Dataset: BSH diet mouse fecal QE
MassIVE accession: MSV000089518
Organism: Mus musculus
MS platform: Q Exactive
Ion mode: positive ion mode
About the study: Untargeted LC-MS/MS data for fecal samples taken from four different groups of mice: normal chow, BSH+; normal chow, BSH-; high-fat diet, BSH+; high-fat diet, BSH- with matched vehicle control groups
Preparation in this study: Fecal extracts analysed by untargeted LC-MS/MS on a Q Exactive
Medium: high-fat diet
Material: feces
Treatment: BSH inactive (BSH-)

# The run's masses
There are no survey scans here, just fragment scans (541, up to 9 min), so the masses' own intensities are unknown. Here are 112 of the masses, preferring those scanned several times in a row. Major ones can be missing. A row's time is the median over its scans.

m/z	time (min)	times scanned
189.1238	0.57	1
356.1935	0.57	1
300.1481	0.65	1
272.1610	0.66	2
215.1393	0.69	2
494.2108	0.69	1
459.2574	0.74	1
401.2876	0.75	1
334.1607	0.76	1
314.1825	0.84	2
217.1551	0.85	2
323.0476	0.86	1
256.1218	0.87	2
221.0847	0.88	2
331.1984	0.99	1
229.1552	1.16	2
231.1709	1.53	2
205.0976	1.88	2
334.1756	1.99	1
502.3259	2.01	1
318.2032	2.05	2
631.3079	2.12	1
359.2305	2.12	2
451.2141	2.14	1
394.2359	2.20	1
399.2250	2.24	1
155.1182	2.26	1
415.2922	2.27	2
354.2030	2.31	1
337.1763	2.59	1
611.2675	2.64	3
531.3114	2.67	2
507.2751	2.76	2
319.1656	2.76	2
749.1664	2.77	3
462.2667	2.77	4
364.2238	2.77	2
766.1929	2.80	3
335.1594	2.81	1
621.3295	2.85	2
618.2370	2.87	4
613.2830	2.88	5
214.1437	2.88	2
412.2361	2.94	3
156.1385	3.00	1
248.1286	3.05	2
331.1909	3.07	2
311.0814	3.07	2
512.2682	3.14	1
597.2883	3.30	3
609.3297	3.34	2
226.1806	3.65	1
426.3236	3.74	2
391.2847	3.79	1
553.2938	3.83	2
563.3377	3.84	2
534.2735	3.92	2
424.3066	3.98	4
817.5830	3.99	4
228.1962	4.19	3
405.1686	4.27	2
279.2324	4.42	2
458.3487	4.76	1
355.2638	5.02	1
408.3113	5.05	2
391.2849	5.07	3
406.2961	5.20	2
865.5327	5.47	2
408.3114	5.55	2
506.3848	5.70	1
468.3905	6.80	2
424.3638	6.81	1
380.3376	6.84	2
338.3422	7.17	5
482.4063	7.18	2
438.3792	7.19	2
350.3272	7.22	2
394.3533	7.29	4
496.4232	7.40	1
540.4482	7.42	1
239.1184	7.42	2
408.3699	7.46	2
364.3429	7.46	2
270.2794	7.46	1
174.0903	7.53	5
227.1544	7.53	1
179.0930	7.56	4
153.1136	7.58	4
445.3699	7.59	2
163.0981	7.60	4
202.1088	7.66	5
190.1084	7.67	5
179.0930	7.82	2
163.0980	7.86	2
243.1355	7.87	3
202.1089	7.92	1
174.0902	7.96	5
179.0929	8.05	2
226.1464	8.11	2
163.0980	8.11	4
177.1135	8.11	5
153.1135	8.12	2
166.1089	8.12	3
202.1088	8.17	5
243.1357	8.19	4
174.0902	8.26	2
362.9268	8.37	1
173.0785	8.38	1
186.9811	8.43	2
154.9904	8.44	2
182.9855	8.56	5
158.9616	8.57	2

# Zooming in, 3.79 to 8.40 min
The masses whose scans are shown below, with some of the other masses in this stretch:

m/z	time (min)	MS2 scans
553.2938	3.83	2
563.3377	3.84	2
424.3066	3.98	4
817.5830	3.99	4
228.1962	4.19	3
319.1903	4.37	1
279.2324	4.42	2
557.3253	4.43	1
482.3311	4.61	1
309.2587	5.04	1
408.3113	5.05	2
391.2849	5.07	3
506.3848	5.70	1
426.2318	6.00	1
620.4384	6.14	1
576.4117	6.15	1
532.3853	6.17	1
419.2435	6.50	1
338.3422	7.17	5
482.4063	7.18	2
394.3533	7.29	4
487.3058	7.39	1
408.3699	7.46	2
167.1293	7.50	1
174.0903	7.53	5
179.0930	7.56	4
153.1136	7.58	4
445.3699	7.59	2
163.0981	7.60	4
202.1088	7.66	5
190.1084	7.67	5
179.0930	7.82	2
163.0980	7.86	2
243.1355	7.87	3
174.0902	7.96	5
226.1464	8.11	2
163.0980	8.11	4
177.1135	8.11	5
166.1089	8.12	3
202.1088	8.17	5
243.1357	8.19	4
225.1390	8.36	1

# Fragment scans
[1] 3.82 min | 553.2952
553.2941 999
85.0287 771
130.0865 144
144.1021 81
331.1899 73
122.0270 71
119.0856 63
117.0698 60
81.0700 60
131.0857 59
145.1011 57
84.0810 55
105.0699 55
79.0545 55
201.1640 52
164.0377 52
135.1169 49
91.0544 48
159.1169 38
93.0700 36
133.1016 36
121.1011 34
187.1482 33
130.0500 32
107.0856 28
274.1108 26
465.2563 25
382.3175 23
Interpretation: Formula candidates: C28H45N2O7S+, score 0.59. Assuming C28H45N2O7S+: peaks explained: 331.1899 C20H27O4+, 201.1640 C15H21+, 187.1482 C14H19+, 164.0377 C5H10NO3S+, 159.1169 C12H15+, 145.1011 C11H13+, 144.1021 C7H14NO2+, 135.1169 C10H15+, 133.1016 C10H13+, 131.0857 C10H11+, 130.0865 C6H12NO2+, 130.0500 C5H8NO3+, 122.0270 C3H8NO2S+, 121.1011 C9H13+, 119.0856 C9H11+, 117.0698 C9H9+, 105.0699 C8H9+, 93.0700 C7H9+, 91.0544 C7H7+, 85.0287 C4H5O2+, 84.0810 C5H10N+, 81.0700 C6H9+, 79.0545 C6H7+. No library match.

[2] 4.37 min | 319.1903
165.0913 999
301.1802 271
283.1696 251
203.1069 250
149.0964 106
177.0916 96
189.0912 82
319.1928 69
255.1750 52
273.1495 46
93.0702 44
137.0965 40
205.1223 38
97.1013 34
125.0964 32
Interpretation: The ion is C19H27O4+. Estimated probability 1.00.
Peak formulas, by exact mass: 93.0702 C7H9+; 149.0964 C10H13O+; 165.0913 C10H13O2+; 177.0916 C11H13O2+; 189.0912 C12H13O2+; 203.1069 C13H15O2+; 255.1750 C18H23O+; 273.1495 C17H21O3+; 283.1696 C19H23O2+; 301.1802 C19H25O3+; 319.1928 C19H27O4+ (precursor)

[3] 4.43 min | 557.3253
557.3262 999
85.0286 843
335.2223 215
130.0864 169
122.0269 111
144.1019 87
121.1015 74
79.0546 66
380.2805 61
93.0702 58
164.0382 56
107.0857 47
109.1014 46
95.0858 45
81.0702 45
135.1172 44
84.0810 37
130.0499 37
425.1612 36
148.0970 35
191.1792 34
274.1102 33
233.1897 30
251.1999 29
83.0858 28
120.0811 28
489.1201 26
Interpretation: Low-mass fragments fit 144.1019 C7H14NO2+, 135.1172 C10H15+, 130.0864 C6H12NO2+, 121.1015 C9H13+, 109.1014 C8H13+, 107.0857 C8H11+, 95.0858 C7H11+, 93.0702 C7H9+, 85.0286 C4H5O2+, 81.0702 C6H9+, 79.0546 C6H7+. No formula scored well. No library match.

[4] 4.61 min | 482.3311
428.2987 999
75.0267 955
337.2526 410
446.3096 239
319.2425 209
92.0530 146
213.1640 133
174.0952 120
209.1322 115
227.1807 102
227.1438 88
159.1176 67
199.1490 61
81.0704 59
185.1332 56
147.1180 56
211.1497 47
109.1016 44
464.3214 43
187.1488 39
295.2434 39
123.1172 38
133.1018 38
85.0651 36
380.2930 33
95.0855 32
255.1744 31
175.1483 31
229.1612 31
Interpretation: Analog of Met-CA (CSCCC(NC(=O)CCC(C)C1CCC2C3C(O)CC4CC(O)CCC4(C)C3CC(O)C12C)C(=O)O); mass difference -58.0055, -C2H2O2. That gives C27H47NO4S ([M+H]+). The scaffold is a hypothesis.
Peak formulas, by exact mass: 75.0267 C3H7S+; 92.0530 C3H10NS+; 95.0855 C7H11+; 133.1018 C10H13+; 147.1180 C11H15+; 159.1176 C12H15+; 174.0952 C8H16NOS+; 185.1332 C14H17+; 199.1490 C15H19+; 209.1322 C16H17+; 213.1640 C16H21+; 227.1438 C16H19O+; 227.1807 C17H23+; 255.1744 C18H23O+; 319.2425 C24H31+; 337.2526 C24H33O+; 428.2987 C27H42NOS+; 446.3096 C27H44NO2S+

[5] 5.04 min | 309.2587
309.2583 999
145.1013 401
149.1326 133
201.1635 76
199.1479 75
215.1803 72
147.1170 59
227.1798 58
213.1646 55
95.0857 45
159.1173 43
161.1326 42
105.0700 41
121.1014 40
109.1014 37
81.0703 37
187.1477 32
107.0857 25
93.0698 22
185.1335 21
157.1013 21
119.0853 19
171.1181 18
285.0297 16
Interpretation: The ion is C23H33+. May be an in-source fragment. Estimated probability 0.98.
Peak formulas, by exact mass: 81.0703 C6H9+; 93.0698 C7H9+; 95.0857 C7H11+; 105.0700 C8H9+; 107.0857 C8H11+; 109.1014 C8H13+; 119.0853 C9H11+; 121.1014 C9H13+; 145.1013 C11H13+; 147.1170 C11H15+; 149.1326 C11H17+; 157.1013 C12H13+; 159.1173 C12H15+; 161.1326 C12H17+; 185.1335 C14H17+; 187.1477 C14H19+; 199.1479 C15H19+; 201.1635 C15H21+; 213.1646 C16H21+; 215.1803 C16H23+; 227.1798 C17H23+; 309.2583 C23H33+ (precursor)

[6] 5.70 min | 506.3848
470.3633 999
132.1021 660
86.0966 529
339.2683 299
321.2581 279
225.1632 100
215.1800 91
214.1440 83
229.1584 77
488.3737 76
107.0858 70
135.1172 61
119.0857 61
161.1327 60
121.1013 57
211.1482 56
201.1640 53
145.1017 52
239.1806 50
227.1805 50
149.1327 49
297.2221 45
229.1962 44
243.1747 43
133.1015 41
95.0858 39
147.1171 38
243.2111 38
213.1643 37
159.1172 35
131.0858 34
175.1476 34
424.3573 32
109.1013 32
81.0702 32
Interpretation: Likely leucinodeoxycholic acid, CC(C)CC(NC(=O)CCC(C)C1CCC2C3CCC4CC(O)CCC4(C)C3CC(O)C12C)C(=O)O or a close isomer (C30H51NO5, [M+H]+). Estimated probability 0.73. Class: Steroids and steroid derivatives.
Peak formulas, by exact mass: 86.0966 C5H12N+; 107.0858 C8H11+; 119.0857 C9H11+; 121.1013 C9H13+; 132.1021 C6H14NO2+; 133.1015 C10H13+; 135.1172 C10H15+; 145.1017 C11H13+; 149.1327 C11H17+; 161.1327 C12H17+; 201.1640 C15H21+; 211.1482 C16H19+; 214.1440 C11H20NO3+; 215.1800 C16H23+; 225.1632 C17H21+; 227.1805 C17H23+; 229.1584 C16H21O+; 229.1962 C17H25+; 239.1806 C18H23+; 243.1747 C17H23O+; 470.3633 C30H48NO3+; 488.3737 C30H50NO4+

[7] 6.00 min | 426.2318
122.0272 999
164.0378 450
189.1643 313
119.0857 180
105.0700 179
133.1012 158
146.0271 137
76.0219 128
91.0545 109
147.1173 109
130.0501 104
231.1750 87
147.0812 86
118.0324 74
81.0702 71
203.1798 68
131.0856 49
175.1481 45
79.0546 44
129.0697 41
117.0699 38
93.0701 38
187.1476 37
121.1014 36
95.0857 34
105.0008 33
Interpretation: Formula candidates: C22H36NO5S+, score 0.89. Assuming C22H36NO5S+: peaks explained: 231.1750 C16H23O+, 203.1798 C15H23+, 189.1643 C14H21+, 175.1481 C13H19+, 164.0378 C5H10NO3S+, 147.1173 C11H15+, 147.0812 C10H11O+, 146.0271 C5H8NO2S+, 133.1012 C10H13+, 131.0856 C10H11+, 130.0501 C5H8NO3+, 129.0697 C10H9+, 122.0272 C3H8NO2S+, 119.0857 C9H11+, 118.0324 C4H8NOS+, 105.0700 C8H9+, 91.0545 C7H7+, 81.0702 C6H9+, 79.0546 C6H7+, 76.0219 C2H6NS+. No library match.

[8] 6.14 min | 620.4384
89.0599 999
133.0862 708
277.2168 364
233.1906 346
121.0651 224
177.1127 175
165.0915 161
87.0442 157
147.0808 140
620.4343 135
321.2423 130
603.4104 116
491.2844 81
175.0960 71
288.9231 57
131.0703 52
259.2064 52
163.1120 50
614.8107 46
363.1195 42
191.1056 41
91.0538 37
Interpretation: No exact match. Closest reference: Nonoxynol-9, CCCCCCCCCc1ccc(OCCOCCOCCOCCOCCOCCOCCOCCOCCO)cc1 ([M+NH4]+ 634.4525), shifted by -14.0157 (-CH2). That gives C32H58O10 ([M+NH4]+). Suggests one CH2 fewer (demethylated form or lower homolog). Treat the relationship as a lead only.
Peak formulas, by exact mass: 87.0442 C4H7O2+; 89.0599 C4H9O2+; 91.0538 C7H7+; 121.0651 C8H9O+; 131.0703 C6H11O3+; 133.0862 C6H13O3+; 147.0808 C10H11O+; 163.1120 C11H15O+; 165.0915 C10H13O2+; 175.0960 C8H15O4+; 177.1127 C8H17O4+; 233.1906 C16H25O+; 259.2064 C18H27O+; 277.2168 C18H29O2+; 321.2423 C20H33O3+; 491.2844 C24H43O10+; 603.4104 C32H59O10+; 620.4343 C32H62NO10+ (precursor)

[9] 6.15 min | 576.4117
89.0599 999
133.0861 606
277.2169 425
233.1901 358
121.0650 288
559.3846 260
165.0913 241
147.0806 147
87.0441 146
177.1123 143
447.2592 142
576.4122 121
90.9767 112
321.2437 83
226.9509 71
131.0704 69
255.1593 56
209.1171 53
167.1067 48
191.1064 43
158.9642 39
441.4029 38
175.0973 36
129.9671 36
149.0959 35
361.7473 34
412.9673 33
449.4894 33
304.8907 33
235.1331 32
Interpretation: Tentatively Anapoe-X-114, CC(C)(C)CC(C)(C)c1ccc(OCCOCCOCCOCCOCCOCCOCCOCCO)cc1 (C30H54O9, [M+NH4]+). Estimated probability 0.52.
Structure candidates for C30H54O9 [M+NH4]+, most likely first: Anapoe-X-114, CC(C)(C)CC(C)(C)c1ccc(OCCOCCOCCOCCOCCOCCOCCOCCO)cc1 (0.52); CCCCCCCCc1ccc(OCCOCCOCCOCCOCCOCCOCCOCCO)cc1 (0.11); not listed (0.37)
Peak formulas, by exact mass: 87.0441 C4H7O2+; 89.0599 C4H9O2+; 121.0650 C8H9O+; 131.0704 C6H11O3+; 133.0861 C6H13O3+; 147.0806 C10H11O+; 165.0913 C10H13O2+; 167.1067 C10H15O2+; 177.1123 C8H17O4+; 191.1064 C12H15O2+; 209.1171 C12H17O3+; 233.1901 C16H25O+; 255.1593 C14H23O4+; 277.2169 C18H29O2+; 447.2592 C22H39O9+; 559.3846 C30H55O9+; 576.4122 C30H58NO9+ (precursor)

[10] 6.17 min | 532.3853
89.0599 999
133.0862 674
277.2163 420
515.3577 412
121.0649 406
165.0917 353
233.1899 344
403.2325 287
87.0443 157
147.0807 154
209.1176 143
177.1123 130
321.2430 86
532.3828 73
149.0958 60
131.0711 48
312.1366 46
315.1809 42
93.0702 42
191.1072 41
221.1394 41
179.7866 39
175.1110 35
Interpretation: [M+NH4]+ of C28H50O8, probably CC(C)(C)CC(C)(C)c1ccc(OCCOCCOCCOCCOCCOCCOCCO)cc1. Estimated probability 0.78. Class: Benzene and substituted derivatives.
Structure candidates for C28H50O8 [M+NH4]+, most likely first: CC(C)(C)CC(C)(C)c1ccc(OCCOCCOCCOCCOCCOCCOCCO)cc1 (0.78); not listed (0.22)
Peak formulas, by exact mass: 87.0443 C4H7O2+; 93.0702 C7H9+; 121.0649 C8H9O+; 131.0711 C6H11O3+; 147.0807 C10H11O+; 149.0958 C10H13O+; 165.0917 C10H13O2+; 191.1072 C12H15O2+; 209.1176 C12H17O3+; 233.1899 C16H25O+ from *CCOc1ccc(C(C)(C)CC(C)(C)C)cc1; 277.2163 C18H29O2+ from *CCOCCOc1ccc(C(C)(C)CC(C)(C)C)cc1; 315.1809 C16H27O6+; 403.2325 C20H35O8+ from *c1ccc(OCCOCCOCCOCCOCCOCCOCCO)cc1; 515.3577 C28H51O8+; 532.3828 C28H54NO8+ (precursor)

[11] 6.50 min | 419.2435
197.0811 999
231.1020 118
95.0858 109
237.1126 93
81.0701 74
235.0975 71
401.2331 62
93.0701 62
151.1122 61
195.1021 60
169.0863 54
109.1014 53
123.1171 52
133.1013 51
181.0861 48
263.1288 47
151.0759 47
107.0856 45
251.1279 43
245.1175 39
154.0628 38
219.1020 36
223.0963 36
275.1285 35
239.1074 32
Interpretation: The ion is C24H35O6+. Estimated probability 0.99. Class: Prenol lipids.
Peak formulas, by exact mass: 81.0701 C6H9+; 93.0701 C7H9+; 95.0858 C7H11+; 107.0856 C8H11+; 109.1014 C8H13+; 123.1171 C9H15+; 133.1013 C10H13+; 151.0759 C9H11O2+; 151.1122 C10H15O+; 169.0863 C9H13O3+; 181.0861 C10H13O3+; 195.1021 C11H15O3+; 197.0811 C10H13O4+; 231.1020 C14H15O3+; 235.0975 C13H15O4+; 237.1126 C13H17O4+; 251.1279 C14H19O4+; 263.1288 C15H19O4+; 401.2331 C24H33O5+

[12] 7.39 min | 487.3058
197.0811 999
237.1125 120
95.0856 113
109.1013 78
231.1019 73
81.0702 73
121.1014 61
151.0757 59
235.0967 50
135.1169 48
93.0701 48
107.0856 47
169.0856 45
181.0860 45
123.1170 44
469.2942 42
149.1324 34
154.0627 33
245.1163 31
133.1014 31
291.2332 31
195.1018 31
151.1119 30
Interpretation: The ion is C29H43O6+. Estimated probability 1.00. Class: Prenol lipids.
Peak formulas, by exact mass: 81.0702 C6H9+; 93.0701 C7H9+; 95.0856 C7H11+; 107.0856 C8H11+; 109.1013 C8H13+; 121.1014 C9H13+; 123.1170 C9H15+; 135.1169 C10H15+; 151.0757 C9H11O2+; 169.0856 C9H13O3+; 181.0860 C10H13O3+; 197.0811 C10H13O4+; 231.1019 C14H15O3+; 235.0967 C13H15O4+; 237.1125 C13H17O4+; 469.2942 C29H41O5+

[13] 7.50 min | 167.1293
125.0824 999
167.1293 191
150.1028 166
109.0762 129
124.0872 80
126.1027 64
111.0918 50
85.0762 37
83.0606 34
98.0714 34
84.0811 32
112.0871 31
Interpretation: C8H15N4+; most likely C8H14N4 as [M+H]+. No structure assigned. Estimated probability 0.89.
Peak formulas, by exact mass: 109.0762 C6H9N2+; 111.0918 C6H11N2+; 124.0872 C6H10N3+; 125.0824 C5H9N4+; 126.1027 C6H12N3+; 150.1028 C8H12N3+; 167.1293 C8H15N4+ (precursor)

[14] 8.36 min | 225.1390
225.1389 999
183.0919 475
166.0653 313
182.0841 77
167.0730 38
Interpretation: C15H17N2+; most likely C15H16N2 as [M+H]+. No structure assigned. Estimated probability 0.99.
Peak formulas, by exact mass: 166.0653 C12H8N+; 182.0841 C12H10N2+•; 183.0919 C12H11N2+; 225.1389 C15H17N2+ (precursor)

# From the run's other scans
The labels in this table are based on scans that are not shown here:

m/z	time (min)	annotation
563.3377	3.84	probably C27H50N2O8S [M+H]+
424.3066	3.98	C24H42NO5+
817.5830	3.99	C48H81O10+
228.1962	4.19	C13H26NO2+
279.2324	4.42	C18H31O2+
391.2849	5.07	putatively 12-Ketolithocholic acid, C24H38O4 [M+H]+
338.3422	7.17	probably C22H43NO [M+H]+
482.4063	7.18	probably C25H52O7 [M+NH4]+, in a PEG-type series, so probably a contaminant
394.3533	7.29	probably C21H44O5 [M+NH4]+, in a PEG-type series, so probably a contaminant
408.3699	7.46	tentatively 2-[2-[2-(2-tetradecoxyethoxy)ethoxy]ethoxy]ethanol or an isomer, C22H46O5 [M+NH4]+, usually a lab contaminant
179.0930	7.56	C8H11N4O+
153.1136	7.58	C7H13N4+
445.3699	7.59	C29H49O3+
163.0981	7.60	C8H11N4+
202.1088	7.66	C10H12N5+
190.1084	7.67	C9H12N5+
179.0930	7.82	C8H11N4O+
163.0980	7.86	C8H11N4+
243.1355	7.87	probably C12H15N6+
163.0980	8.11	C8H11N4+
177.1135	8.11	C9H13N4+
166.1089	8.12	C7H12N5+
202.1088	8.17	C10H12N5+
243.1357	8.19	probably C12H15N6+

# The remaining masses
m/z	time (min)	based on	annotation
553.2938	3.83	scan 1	no label
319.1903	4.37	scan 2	C19H27O4+
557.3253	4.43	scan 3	no label
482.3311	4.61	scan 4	probably C27H47NO4S [M+H]+
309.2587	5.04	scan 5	probably C23H33+
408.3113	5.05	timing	probably [M+NH4]+ of the molecule that gives 391.2849 (putatively 12-Ketolithocholic acid)
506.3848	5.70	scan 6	likely leucinodeoxycholic acid or an isomer, C30H51NO5 [M+H]+
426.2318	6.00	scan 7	no label
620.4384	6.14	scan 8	probably C32H58O10 [M+NH4]+
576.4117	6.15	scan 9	tentatively Anapoe-X-114, C30H54O9 [M+NH4]+, usually a lab contaminant
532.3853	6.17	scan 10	likely CC(C)(C)CC(C)(C)c1ccc(OCCOCCOCCOCCOCCOCCOCCO)cc1, C28H50O8 [M+NH4]+, usually a lab contaminant
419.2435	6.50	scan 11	C24H35O6+
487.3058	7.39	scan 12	C29H43O6+
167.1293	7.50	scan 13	probably C8H14N4 [M+H]+
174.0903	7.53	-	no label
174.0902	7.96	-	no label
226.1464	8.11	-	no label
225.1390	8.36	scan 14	probably C15H16N2 [M+H]+

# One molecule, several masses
- At 5.07 min, 2 masses probably come from one molecule, putatively 12-Ketolithocholic acid (C24H38O4): 391.2849 [M+H]+ and 408.3113 [M+NH4]+.